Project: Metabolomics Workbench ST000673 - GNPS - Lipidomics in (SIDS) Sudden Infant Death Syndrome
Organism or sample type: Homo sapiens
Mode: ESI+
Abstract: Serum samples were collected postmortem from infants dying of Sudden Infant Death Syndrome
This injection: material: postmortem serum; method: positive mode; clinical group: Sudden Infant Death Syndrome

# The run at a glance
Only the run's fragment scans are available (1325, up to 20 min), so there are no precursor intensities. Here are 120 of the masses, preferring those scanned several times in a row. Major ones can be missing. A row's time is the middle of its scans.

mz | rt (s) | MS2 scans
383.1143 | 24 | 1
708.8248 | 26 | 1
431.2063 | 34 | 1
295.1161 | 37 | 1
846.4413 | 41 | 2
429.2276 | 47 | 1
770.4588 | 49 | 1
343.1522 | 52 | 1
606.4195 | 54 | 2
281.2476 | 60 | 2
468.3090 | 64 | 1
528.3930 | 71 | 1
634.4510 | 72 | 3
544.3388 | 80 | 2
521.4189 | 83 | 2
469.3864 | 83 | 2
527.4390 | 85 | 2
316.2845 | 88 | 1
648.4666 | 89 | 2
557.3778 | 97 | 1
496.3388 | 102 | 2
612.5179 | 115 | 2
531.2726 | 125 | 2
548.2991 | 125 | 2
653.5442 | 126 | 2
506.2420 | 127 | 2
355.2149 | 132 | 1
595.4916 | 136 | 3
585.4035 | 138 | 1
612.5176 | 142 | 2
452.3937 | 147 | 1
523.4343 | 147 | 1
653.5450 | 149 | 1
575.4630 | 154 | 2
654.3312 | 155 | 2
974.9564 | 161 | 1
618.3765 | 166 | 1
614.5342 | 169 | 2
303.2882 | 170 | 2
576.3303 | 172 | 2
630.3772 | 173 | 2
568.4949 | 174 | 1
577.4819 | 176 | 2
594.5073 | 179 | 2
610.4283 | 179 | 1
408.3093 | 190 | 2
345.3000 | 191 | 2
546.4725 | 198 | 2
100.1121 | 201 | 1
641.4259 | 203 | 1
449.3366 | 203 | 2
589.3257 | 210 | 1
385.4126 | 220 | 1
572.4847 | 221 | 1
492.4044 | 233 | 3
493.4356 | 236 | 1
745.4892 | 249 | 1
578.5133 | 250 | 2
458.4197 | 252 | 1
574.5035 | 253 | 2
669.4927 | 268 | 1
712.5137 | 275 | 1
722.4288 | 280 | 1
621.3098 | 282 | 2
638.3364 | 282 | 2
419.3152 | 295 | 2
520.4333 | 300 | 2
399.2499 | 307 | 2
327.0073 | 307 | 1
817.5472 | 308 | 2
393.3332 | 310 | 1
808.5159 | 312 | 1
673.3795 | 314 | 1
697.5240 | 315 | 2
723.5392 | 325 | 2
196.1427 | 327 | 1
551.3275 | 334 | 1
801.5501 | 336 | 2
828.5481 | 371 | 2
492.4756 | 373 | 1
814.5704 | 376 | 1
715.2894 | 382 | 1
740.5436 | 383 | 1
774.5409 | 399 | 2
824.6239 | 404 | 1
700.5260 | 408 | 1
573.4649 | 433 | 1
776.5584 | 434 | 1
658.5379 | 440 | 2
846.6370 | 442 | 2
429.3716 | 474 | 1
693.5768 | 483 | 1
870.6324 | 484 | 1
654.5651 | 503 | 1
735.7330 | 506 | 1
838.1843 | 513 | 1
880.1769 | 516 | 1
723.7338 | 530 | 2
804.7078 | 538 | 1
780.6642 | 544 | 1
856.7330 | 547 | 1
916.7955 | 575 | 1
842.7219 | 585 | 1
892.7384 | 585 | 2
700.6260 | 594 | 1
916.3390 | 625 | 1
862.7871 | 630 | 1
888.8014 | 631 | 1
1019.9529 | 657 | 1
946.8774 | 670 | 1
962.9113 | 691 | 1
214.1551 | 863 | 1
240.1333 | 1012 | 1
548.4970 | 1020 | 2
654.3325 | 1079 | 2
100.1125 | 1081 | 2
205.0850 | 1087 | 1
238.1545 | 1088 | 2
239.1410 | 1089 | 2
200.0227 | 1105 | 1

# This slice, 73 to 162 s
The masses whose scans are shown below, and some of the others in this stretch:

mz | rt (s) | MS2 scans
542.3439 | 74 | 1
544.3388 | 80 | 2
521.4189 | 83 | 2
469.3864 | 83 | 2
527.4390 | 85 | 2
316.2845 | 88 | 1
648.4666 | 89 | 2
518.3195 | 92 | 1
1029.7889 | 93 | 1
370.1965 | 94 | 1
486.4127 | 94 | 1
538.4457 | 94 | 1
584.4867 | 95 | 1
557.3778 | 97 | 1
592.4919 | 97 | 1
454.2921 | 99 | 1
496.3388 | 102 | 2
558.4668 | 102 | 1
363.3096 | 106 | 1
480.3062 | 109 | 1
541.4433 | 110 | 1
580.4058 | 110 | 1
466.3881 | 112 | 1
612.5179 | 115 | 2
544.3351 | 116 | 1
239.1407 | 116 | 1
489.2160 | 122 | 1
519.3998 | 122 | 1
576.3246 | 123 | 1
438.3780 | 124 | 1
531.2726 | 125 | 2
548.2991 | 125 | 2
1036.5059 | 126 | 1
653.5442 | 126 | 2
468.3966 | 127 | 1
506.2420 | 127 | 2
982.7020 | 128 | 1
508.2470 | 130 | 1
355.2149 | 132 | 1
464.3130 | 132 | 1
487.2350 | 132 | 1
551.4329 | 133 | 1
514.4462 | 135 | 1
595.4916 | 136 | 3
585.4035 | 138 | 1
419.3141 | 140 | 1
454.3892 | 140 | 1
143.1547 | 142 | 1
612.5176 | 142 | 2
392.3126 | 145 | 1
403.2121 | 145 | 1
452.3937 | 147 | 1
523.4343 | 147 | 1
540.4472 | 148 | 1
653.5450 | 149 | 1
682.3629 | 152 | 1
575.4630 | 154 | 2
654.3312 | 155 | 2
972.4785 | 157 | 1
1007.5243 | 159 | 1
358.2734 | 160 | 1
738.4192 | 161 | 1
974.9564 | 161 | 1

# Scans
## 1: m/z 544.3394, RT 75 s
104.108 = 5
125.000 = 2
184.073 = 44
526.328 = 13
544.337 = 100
lysophosphatidylcholine; LPC 20:4; C28H50NO7P; [M+H]+.
Peaks:
544.337 C28H51NO7P+ precursor
526.328 C28H49NO6P+ (H2O lost)
184.073 C5H15NO4P+
125.000 C2H6O4P+
104.108 C5H14NO+

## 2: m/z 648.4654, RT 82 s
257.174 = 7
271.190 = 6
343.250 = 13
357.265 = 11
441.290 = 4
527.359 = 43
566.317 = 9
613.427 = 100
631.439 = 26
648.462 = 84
Losses from the precursor: NH3 to 631.439, H2O + NH3 to 613.427. Formula candidates: C41H62NO5+, score 0.17.

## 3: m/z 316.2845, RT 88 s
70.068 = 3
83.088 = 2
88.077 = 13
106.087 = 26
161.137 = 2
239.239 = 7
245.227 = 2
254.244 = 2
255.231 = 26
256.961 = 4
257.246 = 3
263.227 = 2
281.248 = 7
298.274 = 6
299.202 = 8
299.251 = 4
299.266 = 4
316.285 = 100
[M+H]+ of C18H37NO3; a weak lead is N,N-bis(2-hydroxyethyl)tetradecanamide, CCCCCCCCCCCCCC(=O)N(CCO)CCO or something close to it. Confidence 0.54. Class: Fatty Acyls.
Peaks:
316.285 C18H38NO3+ precursor
298.274 C18H36NO2+ (H2O lost)
281.248 C18H33O2+ (H2O + NH3 lost)
257.246 C16H33O2+ (C2H5NO lost)
255.231 C16H31O2+ (C2H7NO lost)
245.227 C18H29+
106.087 C4H12NO2+
88.077 C4H10NO+

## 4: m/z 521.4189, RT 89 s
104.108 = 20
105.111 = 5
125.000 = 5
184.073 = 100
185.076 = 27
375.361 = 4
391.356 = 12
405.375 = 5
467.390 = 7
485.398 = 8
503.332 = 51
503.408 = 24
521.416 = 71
Losses from the precursor: H2O to 503.408. Fragments with one fitting formula: 104.108 C5H14NO+. Commonly read as 104.108 (choline), though other structures fit.

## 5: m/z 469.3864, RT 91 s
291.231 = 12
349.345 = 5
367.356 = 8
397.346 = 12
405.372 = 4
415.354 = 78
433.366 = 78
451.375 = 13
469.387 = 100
C28H53O5+; most likely C28H52O5 as [M+H]+. No structure assigned. Confidence 0.86.
Peaks:
469.387 C28H53O5+ precursor
433.366 C28H49O3+ (2 H2O lost)
415.354 C28H47O2+ (3 H2O lost)
405.372 C27H49O2+ (CH2O2 + H2O lost)
397.346 C28H45O+
367.356 C24H47O2+
349.345 C24H45O+

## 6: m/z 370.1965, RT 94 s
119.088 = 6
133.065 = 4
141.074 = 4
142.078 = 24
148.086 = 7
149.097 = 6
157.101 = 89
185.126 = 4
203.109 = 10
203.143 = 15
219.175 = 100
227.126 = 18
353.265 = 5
Fragments with one fitting formula: 157.101 C12H13+, 149.097 C10H13O+.

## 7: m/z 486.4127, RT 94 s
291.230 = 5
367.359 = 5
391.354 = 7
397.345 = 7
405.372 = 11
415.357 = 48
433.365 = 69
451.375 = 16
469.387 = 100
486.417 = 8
Formula only (level 4): C28H52O5, [M+NH4]+.
Peaks:
486.417 C28H56NO5+ precursor
469.387 C28H53O5+ (NH3 lost)
451.375 C28H51O4+ (H2O + NH3 lost)
433.365 C28H49O3+ (2 H2O + NH3 lost)
415.357 C28H47O2+
405.372 C27H49O2+
397.345 C28H45O+
367.359 C24H47O2+

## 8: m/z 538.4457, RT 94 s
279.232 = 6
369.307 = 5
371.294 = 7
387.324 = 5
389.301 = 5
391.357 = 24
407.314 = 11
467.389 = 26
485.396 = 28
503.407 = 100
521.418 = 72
C32H60NO5+; most likely C32H56O5 as [M+NH4]+. No structure assigned. Confidence 0.97.
Peaks:
521.418 C32H57O5+ (NH3 lost)
503.407 C32H55O4+ (H2O + NH3 lost)
485.396 C32H53O3+ (2 H2O + NH3 lost)
467.389 C32H51O2+
407.314 C25H43O4+
391.357 C26H47O2+
279.232 C18H31O2+

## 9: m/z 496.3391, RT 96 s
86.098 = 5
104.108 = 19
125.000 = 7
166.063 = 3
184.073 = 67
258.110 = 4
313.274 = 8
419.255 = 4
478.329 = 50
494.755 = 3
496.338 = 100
Lipid: LPC 16:0 (C24H50NO7P, [M+H]+).
Peaks:
496.338 C24H51NO7P+ precursor
478.329 C24H49NO6P+ (H2O lost)
419.255 C21H40O6P+
313.274 C19H37O3+
258.110 C8H21NO6P+
184.073 C5H15NO4P+
166.063 C5H13NO3P+
125.000 C2H6O4P+
104.108 C5H14NO+

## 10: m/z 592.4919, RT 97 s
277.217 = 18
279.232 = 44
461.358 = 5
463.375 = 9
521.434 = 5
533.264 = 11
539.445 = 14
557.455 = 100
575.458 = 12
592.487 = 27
C36H66NO5+; most likely C36H62O5 as [M+NH4]+. No structure assigned. Confidence 0.97.
Candidates for C36H62O5 [M+NH4]+, with the chance of each:
CCC=CCC=CCC(O)CCCCCCCCC(=O)OC(CC=CCC=CCC)CCCCCCCCC(=O)O (0.04)
CCC=CCCC(O)CC=CCCCCCCCC(=O)OC(CC=CCCCCCCCC(=O)O)CCC=CCC (0.03)
CCCCCC1OC1CC=CCCCCCCCC(=O)OCCCCCC=CCC=CCCCCCCCC(=O)O (in silico) (0.03)
CCCCCC=CCC1OC1CCCCCCCC(=O)OC(=O)CCCCCCCC=CCC1OC1CCCCC (in silico) (0.03)
not listed (0.87)
Peaks:
592.487 C36H66NO5+ precursor
557.455 C36H61O4+ (H2O + NH3 lost)
539.445 C36H59O3+ (2 H2O + NH3 lost)
521.434 C36H57O2+
463.375 C29H51O4+
279.232 C18H31O2+
277.217 C18H29O2+

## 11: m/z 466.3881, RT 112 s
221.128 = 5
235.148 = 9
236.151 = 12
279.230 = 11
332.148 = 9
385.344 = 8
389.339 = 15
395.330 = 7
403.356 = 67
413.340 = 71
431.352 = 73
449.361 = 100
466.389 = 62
Ion formula C28H52NO4+; adduct and structure open. Confidence 1.00.
Peaks:
466.389 C28H52NO4+ precursor
449.361 C28H49O4+ (NH3 lost)
431.352 C28H47O3+ (H2O + NH3 lost)
413.340 C28H45O2+ (2 H2O + NH3 lost)
403.356 C27H47O2+ (CH5NO2 lost)
395.330 C28H43O+
389.339 C26H45O2+ (C2H7NO2 lost)
385.344 C27H45O+
279.230 C18H31O2+
235.148 C18H19+

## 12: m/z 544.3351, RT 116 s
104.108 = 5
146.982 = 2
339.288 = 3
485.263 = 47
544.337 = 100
C26H52NNaO7P+; most likely C26H52NO7P as [M+Na]+. No structure assigned. Confidence 0.99. Class: Glycerophospholipids.
Peaks:
544.337 C26H52NNaO7P+ precursor
485.263 C23H43NaO7P+ (C3H9N lost)
146.982 C2H5NaO4P+
104.108 C5H14NO+

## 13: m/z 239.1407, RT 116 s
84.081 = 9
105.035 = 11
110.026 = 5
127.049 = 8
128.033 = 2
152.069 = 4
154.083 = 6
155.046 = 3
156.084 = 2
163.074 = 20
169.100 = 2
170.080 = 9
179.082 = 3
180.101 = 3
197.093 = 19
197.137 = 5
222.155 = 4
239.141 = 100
Losses from the precursor: C3H6 to 197.093. Fragments with one fitting formula: 84.081 C5H10N+. Commonly read as 84.081 (lysine or pipecolate immonium), though other structures fit.

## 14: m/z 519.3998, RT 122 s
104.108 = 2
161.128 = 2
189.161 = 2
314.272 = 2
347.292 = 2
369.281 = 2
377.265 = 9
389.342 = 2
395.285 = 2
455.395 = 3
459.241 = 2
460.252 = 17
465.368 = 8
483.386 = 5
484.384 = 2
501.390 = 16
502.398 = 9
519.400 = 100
Losses from the precursor: H2O to 501.390, 3 H2O to 465.368. Fragments with one fitting formula: 104.108 C5H14NO+.

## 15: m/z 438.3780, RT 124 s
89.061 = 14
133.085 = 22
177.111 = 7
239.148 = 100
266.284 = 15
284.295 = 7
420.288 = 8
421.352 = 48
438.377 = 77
C23H52NO6+; most likely C23H48O6 as [M+NH4]+. No structure assigned. Confidence 0.98. Class: Organooxygen compounds.
Candidates for C23H48O6 [M+NH4]+, with the chance of each:
2-[2-[2-[2-(2-tridecoxyethoxy)ethoxy]ethoxy]ethoxy]ethanol, CCCCCCCCCCCCCOCCOCCOCCOCCOCCO (0.20)
CCCCCCCCCCCC(C)OCCOCCOCCOCCOCCO (in silico) (0.08)
CC(C)CC(C)CCCC(C)CCOCCOCCOCCOCCOCCO (0.03)
not listed (0.69)
Peaks:
438.377 C23H52NO6+ precursor
421.352 C23H49O6+ (NH3 lost)
239.148 C10H23O6+

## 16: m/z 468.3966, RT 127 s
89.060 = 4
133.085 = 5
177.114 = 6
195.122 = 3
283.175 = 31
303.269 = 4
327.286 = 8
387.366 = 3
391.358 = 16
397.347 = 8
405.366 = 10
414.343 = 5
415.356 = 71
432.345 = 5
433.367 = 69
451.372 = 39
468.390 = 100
Losses from the precursor: NH3 to 451.372. Fragments with one fitting formula: 89.060 C4H9O2+.

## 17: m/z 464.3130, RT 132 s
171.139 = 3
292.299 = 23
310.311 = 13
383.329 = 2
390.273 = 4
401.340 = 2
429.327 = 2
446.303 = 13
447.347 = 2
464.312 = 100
Lipid LPE O-18:2 (C23H46NO6P, [M+H]+); chains and positions are not fixed. Confidence 0.94.
Peaks:
464.312 C23H47NO6P+ precursor
446.303 C23H45NO5P+ (H2O lost)
310.311 C20H40NO+
292.299 C20H38N+
171.139 C10H19O2+

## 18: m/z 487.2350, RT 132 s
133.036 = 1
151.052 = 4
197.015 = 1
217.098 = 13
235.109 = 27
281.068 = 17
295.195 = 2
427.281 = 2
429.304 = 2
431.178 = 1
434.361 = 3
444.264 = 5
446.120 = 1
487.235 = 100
Formula candidates: C26H36N2O5P+, score 0.08.

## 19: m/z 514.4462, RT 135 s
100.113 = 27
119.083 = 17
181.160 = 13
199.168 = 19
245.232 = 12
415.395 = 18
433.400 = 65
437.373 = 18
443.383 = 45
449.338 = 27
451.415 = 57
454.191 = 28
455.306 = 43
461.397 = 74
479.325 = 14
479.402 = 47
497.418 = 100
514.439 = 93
Losses from the precursor: NH3 to 497.418. Fragments with one fitting formula: 100.113 C6H14N+.

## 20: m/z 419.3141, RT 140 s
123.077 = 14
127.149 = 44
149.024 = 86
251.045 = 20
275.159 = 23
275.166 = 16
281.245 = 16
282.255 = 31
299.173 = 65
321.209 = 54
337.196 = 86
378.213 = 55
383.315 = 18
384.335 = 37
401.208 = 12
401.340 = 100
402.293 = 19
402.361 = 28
Fragments with one fitting formula: 127.149 C9H19+.

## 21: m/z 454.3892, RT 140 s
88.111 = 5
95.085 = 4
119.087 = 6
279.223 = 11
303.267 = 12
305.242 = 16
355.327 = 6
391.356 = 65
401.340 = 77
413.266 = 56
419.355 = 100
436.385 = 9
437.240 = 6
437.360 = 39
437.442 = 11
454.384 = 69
Losses from the precursor: H2O + NH3 to 419.355. Formula candidates: C27H52NO4+, score 0.85. Under C27H52NO4+: assigned ions: 437.360 C27H49O4+, 419.355 C27H47O3+, 401.340 C27H45O2+, 391.356 C26H47O2+, 119.087 C9H11+, 95.085 C7H11+, 88.111 C5H14N+.

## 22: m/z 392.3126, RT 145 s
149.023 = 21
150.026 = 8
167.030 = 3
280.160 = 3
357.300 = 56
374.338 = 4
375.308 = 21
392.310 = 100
Ion formula C22H43NNaO3+; adduct and structure open. This ion alone may not settle the call. Confidence 0.97.

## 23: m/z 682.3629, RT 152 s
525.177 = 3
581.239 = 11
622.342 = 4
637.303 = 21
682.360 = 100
Losses from the precursor: C2H7N to 637.303, C2H4O2 to 622.342.

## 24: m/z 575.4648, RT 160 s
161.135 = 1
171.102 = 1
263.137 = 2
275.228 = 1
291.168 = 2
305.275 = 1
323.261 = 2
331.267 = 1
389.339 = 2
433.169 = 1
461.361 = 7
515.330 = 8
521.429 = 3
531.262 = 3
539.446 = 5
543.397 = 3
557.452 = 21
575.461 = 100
Losses from the precursor: H2O to 557.452, 2 H2O to 539.446.

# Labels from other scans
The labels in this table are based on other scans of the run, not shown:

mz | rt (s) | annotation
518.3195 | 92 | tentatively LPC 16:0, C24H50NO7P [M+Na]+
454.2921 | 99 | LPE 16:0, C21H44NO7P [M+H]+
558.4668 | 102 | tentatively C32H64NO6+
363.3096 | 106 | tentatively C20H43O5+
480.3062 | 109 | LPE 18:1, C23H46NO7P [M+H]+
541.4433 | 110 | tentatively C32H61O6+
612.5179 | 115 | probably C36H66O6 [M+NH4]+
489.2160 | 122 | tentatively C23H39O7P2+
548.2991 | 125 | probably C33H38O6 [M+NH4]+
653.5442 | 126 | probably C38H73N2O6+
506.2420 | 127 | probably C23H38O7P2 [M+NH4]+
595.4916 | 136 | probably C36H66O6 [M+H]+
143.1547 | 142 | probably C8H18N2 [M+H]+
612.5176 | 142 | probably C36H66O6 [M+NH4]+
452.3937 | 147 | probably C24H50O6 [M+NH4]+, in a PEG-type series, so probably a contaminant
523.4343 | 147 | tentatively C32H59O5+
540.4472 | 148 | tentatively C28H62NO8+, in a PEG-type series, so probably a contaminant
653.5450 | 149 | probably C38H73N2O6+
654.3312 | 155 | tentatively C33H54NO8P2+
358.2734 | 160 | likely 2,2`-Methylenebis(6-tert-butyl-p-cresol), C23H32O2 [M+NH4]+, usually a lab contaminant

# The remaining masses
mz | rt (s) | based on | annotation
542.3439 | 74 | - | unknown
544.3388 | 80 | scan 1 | LPC 20:4, C28H50NO7P [M+H]+
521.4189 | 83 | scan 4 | unknown
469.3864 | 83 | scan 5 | probably C28H52O5 [M+H]+
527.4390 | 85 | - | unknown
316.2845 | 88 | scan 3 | tentatively N,N-bis(2-hydroxyethyl)tetradecanamide or an isomer, C18H37NO3 [M+H]+, usually a lab contaminant
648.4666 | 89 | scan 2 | unknown
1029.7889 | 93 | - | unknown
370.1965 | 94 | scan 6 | unknown
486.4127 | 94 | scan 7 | probably C28H52O5 [M+NH4]+
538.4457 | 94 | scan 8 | probably C32H56O5 [M+NH4]+
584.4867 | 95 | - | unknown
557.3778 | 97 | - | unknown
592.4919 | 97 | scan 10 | probably C36H62O5 [M+NH4]+
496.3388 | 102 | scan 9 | LPC 16:0, C24H50NO7P [M+H]+
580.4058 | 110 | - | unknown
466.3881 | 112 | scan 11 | C28H52NO4+
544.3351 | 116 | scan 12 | probably C26H52NO7P [M+Na]+
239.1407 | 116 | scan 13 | unknown
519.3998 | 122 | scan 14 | unknown
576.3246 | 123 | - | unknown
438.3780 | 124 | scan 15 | probably C23H48O6 [M+NH4]+
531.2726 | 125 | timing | probably [M+H]+ of the molecule that gives 548.2991 (C33H38O6)
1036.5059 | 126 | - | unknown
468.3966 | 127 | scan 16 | unknown
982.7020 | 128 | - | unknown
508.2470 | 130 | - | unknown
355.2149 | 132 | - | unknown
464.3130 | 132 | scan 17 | LPE O-18:2, C23H46NO6P [M+H]+
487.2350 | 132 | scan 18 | unknown
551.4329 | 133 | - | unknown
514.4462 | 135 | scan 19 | unknown
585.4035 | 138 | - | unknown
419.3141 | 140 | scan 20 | unknown
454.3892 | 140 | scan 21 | unknown
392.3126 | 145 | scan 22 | probably C22H43NNaO3+
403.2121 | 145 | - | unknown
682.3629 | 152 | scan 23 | unknown
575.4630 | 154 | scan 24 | unknown
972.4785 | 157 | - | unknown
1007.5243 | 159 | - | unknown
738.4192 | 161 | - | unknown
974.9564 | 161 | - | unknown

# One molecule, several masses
- At 125 s, 2 masses probably come from one molecule, C33H38O6: 548.2991 [M+NH4]+ and 531.2726 [M+H]+.